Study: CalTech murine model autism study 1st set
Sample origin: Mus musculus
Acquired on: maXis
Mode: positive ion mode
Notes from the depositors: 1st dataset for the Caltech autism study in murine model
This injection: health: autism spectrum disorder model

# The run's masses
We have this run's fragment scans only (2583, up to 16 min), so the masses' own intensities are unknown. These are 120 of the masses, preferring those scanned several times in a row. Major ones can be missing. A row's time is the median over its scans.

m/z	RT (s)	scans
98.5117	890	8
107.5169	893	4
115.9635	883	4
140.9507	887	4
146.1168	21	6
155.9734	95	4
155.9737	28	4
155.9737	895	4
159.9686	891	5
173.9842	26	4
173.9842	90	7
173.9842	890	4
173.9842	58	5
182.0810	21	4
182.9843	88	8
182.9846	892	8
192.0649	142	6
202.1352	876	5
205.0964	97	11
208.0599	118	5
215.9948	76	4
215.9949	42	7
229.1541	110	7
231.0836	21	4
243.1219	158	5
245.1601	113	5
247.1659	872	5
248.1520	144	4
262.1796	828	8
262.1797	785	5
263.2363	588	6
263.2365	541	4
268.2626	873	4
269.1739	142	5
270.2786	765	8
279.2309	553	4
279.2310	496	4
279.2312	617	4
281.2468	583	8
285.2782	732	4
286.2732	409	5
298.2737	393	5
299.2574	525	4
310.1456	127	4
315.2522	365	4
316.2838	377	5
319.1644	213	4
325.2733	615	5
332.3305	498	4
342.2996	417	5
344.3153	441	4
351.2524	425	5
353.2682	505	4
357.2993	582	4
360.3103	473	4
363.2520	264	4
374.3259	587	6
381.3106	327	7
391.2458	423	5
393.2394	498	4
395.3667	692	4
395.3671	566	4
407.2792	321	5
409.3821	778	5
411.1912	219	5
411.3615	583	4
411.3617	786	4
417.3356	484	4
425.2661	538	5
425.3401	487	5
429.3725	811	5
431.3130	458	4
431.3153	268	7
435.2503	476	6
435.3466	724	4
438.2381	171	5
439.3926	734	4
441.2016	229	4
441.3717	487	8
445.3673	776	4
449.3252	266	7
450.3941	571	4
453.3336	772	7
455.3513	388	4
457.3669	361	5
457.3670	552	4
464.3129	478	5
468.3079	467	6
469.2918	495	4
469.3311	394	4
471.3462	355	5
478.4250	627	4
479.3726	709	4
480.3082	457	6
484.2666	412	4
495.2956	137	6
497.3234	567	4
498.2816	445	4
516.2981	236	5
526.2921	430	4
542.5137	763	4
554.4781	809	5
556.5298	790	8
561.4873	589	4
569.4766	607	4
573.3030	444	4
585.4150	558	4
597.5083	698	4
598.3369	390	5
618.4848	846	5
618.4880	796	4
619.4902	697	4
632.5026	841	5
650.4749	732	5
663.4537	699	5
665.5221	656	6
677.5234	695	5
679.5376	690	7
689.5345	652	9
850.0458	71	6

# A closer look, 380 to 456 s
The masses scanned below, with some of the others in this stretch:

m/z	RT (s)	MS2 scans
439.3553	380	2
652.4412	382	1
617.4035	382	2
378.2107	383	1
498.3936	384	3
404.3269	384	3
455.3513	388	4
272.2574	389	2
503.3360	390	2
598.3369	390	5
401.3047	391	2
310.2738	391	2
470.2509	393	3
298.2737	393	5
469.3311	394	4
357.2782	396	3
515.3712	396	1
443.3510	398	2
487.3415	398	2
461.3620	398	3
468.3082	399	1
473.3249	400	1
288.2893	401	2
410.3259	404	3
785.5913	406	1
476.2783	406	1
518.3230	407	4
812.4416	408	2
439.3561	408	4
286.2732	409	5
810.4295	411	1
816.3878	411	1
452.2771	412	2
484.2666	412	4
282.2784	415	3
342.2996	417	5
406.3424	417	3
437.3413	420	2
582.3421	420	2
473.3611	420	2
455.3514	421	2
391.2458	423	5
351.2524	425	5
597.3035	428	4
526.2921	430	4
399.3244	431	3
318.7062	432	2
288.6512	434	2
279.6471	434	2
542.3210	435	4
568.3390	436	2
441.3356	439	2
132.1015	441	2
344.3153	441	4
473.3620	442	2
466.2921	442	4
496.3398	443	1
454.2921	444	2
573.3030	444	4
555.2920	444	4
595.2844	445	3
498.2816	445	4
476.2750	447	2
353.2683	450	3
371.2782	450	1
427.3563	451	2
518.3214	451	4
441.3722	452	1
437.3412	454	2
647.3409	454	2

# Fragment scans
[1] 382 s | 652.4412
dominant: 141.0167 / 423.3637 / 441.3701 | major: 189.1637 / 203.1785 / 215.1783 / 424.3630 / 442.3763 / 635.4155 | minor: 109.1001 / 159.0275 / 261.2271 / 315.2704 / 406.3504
C36H62NO9+; most likely C36H58O9 as [M+NH4]+. No structure assigned.

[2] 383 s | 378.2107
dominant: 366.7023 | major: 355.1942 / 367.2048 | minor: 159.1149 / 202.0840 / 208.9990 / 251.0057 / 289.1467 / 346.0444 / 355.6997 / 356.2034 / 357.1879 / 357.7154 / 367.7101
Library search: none. No formula scored well.

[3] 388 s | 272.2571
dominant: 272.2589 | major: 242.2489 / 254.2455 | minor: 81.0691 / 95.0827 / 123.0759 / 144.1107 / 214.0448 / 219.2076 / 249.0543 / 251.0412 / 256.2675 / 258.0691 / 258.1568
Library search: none. No formula scored well. Neutral losses: H2O to 254.2455.

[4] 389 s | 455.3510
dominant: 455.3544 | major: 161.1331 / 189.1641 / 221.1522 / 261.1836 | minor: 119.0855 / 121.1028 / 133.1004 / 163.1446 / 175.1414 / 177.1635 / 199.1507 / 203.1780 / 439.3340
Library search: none. No formula scored well. Fragments with one fitting formula: 133.1004 C10H13+, 119.0855 C9H11+.

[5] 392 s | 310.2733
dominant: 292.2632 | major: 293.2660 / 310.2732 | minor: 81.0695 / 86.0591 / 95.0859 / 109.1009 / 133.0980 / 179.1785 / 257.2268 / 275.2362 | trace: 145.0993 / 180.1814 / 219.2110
Ion formula C19H36NO2+; adduct and structure open. (p = 1.00).
Annotated peaks:
- 81.0695 C6H9+
- 86.0591 C4H8NO+
- 95.0859 C7H11+
- 109.1009 C8H13+
- 179.1785 C13H23+ loss of C6H13NO2
- 275.2362 C19H31O+ loss of H2O + NH3
- 292.2632 C19H34NO+ loss of H2O
- 310.2732 precursor

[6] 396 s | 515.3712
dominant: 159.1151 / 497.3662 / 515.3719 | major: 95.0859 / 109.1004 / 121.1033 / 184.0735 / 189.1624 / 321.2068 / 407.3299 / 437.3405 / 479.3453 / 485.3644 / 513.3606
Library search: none. No formula scored well. Fragments with one fitting formula: 109.1004 C8H13+.

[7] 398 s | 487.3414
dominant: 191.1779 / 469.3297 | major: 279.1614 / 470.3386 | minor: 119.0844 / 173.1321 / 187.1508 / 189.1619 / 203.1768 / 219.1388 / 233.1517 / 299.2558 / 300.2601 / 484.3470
C30H47O5+; most likely C30H46O5 as [M+H]+. No structure assigned. (p = 0.95). Likely class: Prenol lipids.
Annotated peaks:
- 119.0844 C9H11+
- 173.1321 C13H17+
- 191.1779 C14H23+
- 233.1517 C15H21O2+
- 299.2558 C18H35O3+ loss of C12H12O2
- 469.3297 C30H45O4+ loss of H2O
- 470.3386 C30H46O4+•
Structure candidates for C30H46O5 [M+H]+, most likely first:
- CC1(C(=O)O)CCC2(C(=O)O)CCC3(C)C(=CCC4C5(C)CCC(O)C(C)(C)C5CCC43C)C2C1 19%
- none of these 81%

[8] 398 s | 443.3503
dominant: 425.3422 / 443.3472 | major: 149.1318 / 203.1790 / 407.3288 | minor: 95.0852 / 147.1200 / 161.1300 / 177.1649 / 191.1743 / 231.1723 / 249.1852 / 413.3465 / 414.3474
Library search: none. No formula scored well. Neutral losses: 2 H2O to 407.3288. Fragments with one fitting formula: 149.1318 C11H17+, 95.0852 C7H11+.

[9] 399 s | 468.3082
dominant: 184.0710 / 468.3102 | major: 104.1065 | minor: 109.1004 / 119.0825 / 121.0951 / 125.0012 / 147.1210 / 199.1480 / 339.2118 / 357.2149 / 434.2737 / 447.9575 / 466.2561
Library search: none. No formula scored well. Fragments with one fitting formula: 109.1004 C8H13+, 104.1065 C5H14NO+. Often a marker: 104.1065 (choline); isomers are possible.

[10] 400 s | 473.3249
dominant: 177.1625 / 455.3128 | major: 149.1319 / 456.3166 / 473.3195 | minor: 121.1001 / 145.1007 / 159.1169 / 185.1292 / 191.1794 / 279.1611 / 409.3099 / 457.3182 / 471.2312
Ion formula C29H45O5+; adduct and structure open. Possibly formed in the source. (p = 0.98).
Annotated peaks:
- 121.1001 C9H13+
- 145.1007 C11H13+
- 149.1319 C11H17+
- 159.1169 C12H15+
- 177.1625 C13H21+
- 191.1794 C14H23+
- 455.3128 C29H43O4+ loss of H2O
- 473.3195 precursor

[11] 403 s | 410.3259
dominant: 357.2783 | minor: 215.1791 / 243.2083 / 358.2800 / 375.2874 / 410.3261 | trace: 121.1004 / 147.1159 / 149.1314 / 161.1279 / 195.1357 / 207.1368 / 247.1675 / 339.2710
[M+NH4]+ of C24H40O4: ChenoDeoxyCholic acid, CC(CCC(=O)O)C1CCC2C3C(O)CC4CC(O)CCC4(C)C3CCC12C, or an isomer much like it. (p = 0.91). Likely class: Steroids and steroid derivatives.
Annotated peaks:
- 147.1159 C11H15+
- 215.1791 C16H23+
- 357.2783 C24H37O2+ loss of 2 H2O + NH3
- 375.2874 C24H39O3+ loss of H2O + NH3
- 410.3261 precursor

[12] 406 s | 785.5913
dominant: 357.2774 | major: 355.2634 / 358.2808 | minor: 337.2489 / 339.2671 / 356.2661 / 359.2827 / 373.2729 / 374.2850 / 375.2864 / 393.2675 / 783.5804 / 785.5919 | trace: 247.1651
Comes out with scan 11, and together they fit one molecule, C24H40O4, as [M+NH4]+ there and [2M+H]+ here. That would make the ion C48H81O8+.
Annotated peaks:
- 339.2671 C24H35O+
- 357.2774 C24H37O2+
- 373.2729 C24H37O3+
- 785.5919 precursor

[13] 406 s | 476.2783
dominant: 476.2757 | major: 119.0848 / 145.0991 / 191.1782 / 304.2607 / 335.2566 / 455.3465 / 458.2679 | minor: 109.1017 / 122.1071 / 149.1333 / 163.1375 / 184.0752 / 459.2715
Level 4: C23H43NO7P+.
Annotated peaks:
- 109.1017 C8H13+
- 119.0848 C9H11+
- 184.0752 C12H10NO+
- 191.1782 C14H23+
- 335.2566 C21H35O3+ loss of C2H8NO4P
- 476.2757 precursor

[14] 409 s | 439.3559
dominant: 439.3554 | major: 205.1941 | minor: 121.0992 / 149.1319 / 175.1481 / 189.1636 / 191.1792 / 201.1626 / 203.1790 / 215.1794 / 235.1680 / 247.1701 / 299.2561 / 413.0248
Ion formula C30H47O2+; adduct and structure open. (p = 1.00).
Annotated peaks:
- 149.1319 C11H17+
- 175.1481 C13H19+
- 189.1636 C14H21+
- 191.1792 C14H23+
- 201.1626 C15H21+
- 203.1790 C15H23+
- 205.1941 C15H25+
- 215.1794 C16H23+
- 235.1680 C15H23O2+
- 439.3554 precursor
Structure candidates, most likely first:
- Oleanolic acid, CC1(C)CCC2(C(=O)O)CCC3(C)C(=CCC4C5(C)CCC(O)C(C)(C)C5CCC43C)C2C1 as [M+H-H2O]+ 10%
- CC1(C)CCC2(C(=O)O)CCC3(C)C(=CCC4C5(C)CC=CC(C)(C)C5CCC43C)C2C1 as [M+H]+ 7%
- Ursolic acid, CC1CCC2(C(=O)O)CCC3(C)C(=CCC4C5(C)CCC(O)C(C)(C)C5CCC43C)C2C1C as [M+H-H2O]+ 6%
- Ursolic acid (Malol), CC1CC(C(=O)O)C2CCC3(C)C(=CCC4C5(C)CCC(O)C(C)(C)C5CCC43C)C2C1C as [M+H-H2O]+ 4%
- Dulcioic acid, CC1C(C(=O)O)CCC2(C)CCC3(C)C(=CCC4C5(C)CCC(O)C(C)(C)C5CCC43C)C12 as [M+H-H2O]+ 3%
- none of these 70%

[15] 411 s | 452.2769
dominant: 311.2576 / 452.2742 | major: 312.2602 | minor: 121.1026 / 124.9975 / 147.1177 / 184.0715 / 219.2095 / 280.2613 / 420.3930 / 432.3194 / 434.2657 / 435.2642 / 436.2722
Ion formula C21H43NO7P+; adduct and structure open. (p = 0.98). Likely class: Glycerophospholipids.
Annotated peaks:
- 219.2095 C16H27+
- 280.2613 C18H34NO+ loss of C3H9O6P
- 311.2576 C19H35O3+ loss of C2H8NO4P
- 434.2657 C21H41NO6P+ loss of H2O
- 452.2742 precursor

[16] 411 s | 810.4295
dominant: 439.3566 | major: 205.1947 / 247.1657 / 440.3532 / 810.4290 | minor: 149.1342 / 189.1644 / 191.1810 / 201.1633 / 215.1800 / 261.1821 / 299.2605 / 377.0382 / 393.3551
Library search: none. No formula scored well.

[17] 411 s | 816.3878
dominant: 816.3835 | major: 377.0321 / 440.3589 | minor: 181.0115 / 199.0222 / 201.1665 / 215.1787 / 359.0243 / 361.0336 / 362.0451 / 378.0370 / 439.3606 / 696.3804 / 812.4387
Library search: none. No formula scored well.

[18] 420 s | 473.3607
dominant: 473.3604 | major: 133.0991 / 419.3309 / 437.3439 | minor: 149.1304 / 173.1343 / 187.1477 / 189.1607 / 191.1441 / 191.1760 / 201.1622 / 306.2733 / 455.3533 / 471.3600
Ion formula probably C30H49O4+.

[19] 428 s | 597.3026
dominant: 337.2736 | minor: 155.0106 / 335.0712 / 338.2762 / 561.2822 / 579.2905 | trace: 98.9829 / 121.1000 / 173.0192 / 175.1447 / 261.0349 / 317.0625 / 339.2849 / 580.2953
Ion formula C27H50O12P+; adduct and structure open.

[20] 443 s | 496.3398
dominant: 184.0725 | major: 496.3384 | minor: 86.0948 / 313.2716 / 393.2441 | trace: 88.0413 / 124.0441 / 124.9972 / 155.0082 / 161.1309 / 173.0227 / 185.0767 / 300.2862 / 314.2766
Ion formula C24H51NO7P+; adduct and structure open. (p = 0.92). Likely class: Glycerophospholipids. This scan alone may not settle the call.
Annotated peaks:
- 161.1309 C12H17+
- 184.0725 C5H15NO4P+
- 313.2716 C19H37O3+ loss of C5H14NO4P
- 496.3384 precursor

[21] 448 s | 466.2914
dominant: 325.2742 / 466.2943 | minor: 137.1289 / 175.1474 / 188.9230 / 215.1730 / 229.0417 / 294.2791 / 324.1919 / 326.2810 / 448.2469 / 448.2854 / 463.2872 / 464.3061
Fragments are those of a lysophosphatidylethanolamine. Mass fits LPE 17:1, C22H44NO7P, as [M+H]+.
Annotated peaks:
- 175.1474 C13H19+
- 324.1919 C14H31NO5P+ loss of C8H14O2
- 466.2943 precursor

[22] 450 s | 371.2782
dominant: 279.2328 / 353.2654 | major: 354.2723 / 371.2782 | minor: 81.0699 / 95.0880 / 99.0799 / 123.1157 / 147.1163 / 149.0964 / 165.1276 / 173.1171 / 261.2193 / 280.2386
Ion formula C21H39O5+; adduct and structure open.

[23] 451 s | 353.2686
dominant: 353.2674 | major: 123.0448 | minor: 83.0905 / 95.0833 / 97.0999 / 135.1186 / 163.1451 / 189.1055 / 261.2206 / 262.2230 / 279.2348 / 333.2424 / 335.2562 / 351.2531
Ion formula C21H37O4+; adduct and structure open. This scan alone may not settle the call.

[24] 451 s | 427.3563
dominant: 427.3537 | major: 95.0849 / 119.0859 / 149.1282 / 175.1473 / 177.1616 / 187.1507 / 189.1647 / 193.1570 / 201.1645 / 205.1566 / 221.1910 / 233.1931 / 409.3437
Ion formula C29H47O2+; adduct and structure open.

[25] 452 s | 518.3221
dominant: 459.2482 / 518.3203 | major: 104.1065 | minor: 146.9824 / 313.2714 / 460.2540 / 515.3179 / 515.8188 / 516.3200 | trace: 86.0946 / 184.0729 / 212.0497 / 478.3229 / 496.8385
Ion formula C24H50NNaO7P+; adduct and structure open.

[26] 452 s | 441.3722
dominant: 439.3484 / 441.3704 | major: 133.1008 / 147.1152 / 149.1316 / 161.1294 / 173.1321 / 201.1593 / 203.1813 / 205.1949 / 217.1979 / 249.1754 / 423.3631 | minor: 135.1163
Ion formula C30H49O2+; adduct and structure open.

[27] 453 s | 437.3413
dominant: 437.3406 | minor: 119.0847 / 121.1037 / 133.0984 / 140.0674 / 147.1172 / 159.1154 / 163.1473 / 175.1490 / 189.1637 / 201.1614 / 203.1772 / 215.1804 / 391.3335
Ion formula C30H45O2+; adduct and structure open.

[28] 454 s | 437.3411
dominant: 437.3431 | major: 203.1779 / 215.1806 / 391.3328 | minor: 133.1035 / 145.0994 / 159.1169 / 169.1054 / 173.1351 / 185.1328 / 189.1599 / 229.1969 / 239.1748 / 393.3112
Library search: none. No formula scored well.

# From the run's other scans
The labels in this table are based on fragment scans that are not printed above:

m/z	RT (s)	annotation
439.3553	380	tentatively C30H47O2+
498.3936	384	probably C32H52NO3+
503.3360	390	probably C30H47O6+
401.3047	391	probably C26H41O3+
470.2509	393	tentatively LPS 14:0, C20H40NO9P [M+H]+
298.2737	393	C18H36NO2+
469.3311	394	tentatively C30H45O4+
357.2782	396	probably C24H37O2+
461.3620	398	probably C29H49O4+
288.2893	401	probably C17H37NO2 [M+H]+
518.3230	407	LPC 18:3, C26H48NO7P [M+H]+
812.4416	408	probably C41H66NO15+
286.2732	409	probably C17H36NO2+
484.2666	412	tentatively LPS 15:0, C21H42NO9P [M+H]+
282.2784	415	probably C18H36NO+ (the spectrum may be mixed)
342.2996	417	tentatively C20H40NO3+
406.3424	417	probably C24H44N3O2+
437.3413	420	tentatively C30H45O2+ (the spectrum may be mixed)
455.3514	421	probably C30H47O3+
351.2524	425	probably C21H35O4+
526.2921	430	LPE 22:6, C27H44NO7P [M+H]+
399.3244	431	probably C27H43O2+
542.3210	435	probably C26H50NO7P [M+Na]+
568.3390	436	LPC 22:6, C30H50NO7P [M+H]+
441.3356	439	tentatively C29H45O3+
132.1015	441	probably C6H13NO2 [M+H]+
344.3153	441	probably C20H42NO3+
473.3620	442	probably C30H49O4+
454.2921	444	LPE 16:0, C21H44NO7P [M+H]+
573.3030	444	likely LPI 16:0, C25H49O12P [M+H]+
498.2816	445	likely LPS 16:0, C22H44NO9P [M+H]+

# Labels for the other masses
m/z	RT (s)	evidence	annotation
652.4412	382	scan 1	probably C36H58O9 [M+NH4]+
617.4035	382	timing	probably [M+H-H2O]+ of the molecule that gives 652.4412 (C36H58O9)
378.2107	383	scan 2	unlabelled
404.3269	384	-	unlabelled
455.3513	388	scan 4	unlabelled
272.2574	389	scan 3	unlabelled
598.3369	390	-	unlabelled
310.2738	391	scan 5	C19H36NO2+
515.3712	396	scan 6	unlabelled
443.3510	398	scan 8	unlabelled
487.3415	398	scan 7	probably C30H46O5 [M+H]+
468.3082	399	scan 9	unlabelled
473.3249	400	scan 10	C29H45O5+
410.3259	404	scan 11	ChenoDeoxyCholic acid or an isomer, C24H40O4 [M+NH4]+
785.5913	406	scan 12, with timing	probably [2M+H]+ of the molecule that gives 410.3259 (ChenoDeoxyCholic acid or an isomer)
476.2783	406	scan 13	C23H43NO7P+
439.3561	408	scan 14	C30H47O2+
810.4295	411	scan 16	unlabelled
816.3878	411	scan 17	unlabelled
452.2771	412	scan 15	C21H43NO7P+
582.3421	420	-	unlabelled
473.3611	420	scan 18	tentatively C30H49O4+
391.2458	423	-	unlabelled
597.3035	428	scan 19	probably C27H50O12P+
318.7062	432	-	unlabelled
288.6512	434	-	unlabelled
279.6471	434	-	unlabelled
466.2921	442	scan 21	LPE 17:1, C22H44NO7P [M+H]+
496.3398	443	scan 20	probably C24H51NO7P+
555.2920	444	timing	probably [M+H-H2O]+ of the molecule that gives 573.3030 (likely LPI 16:0)
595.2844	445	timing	probably [M+Na]+ of the molecule that gives 573.3030 (likely LPI 16:0)
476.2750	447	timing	probably [M+Na]+ of the molecule that gives 454.2921 (LPE 16:0)
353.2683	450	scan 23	probably C21H37O4+
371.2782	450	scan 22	probably C21H39O5+
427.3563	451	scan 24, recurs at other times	probably C29H47O2+ (perhaps background, or a peak's tail)
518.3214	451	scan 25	probably C24H50NNaO7P+
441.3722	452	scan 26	probably C30H49O2+
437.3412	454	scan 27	probably C30H45O2+
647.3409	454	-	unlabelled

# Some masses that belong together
- At 382 s, 2 masses probably come from one molecule, C36H58O9: 652.4412 [M+NH4]+ and 617.4035 [M+H-H2O]+.
- At 404 s, 2 masses probably come from one molecule, ChenoDeoxyCholic acid or an isomer (C24H40O4): 410.3259 [M+NH4]+ and 785.5913 [2M+H]+.
- At 444 s, 2 masses probably come from one molecule, LPE 16:0 (C21H44NO7P): 454.2921 [M+H]+ and 476.2750 [M+Na]+.
- At 444 s, 3 masses probably come from one molecule, likely LPI 16:0 (C25H49O12P): 573.3030 [M+H]+, 595.2844 [M+Na]+ and 555.2920 [M+H-H2O]+.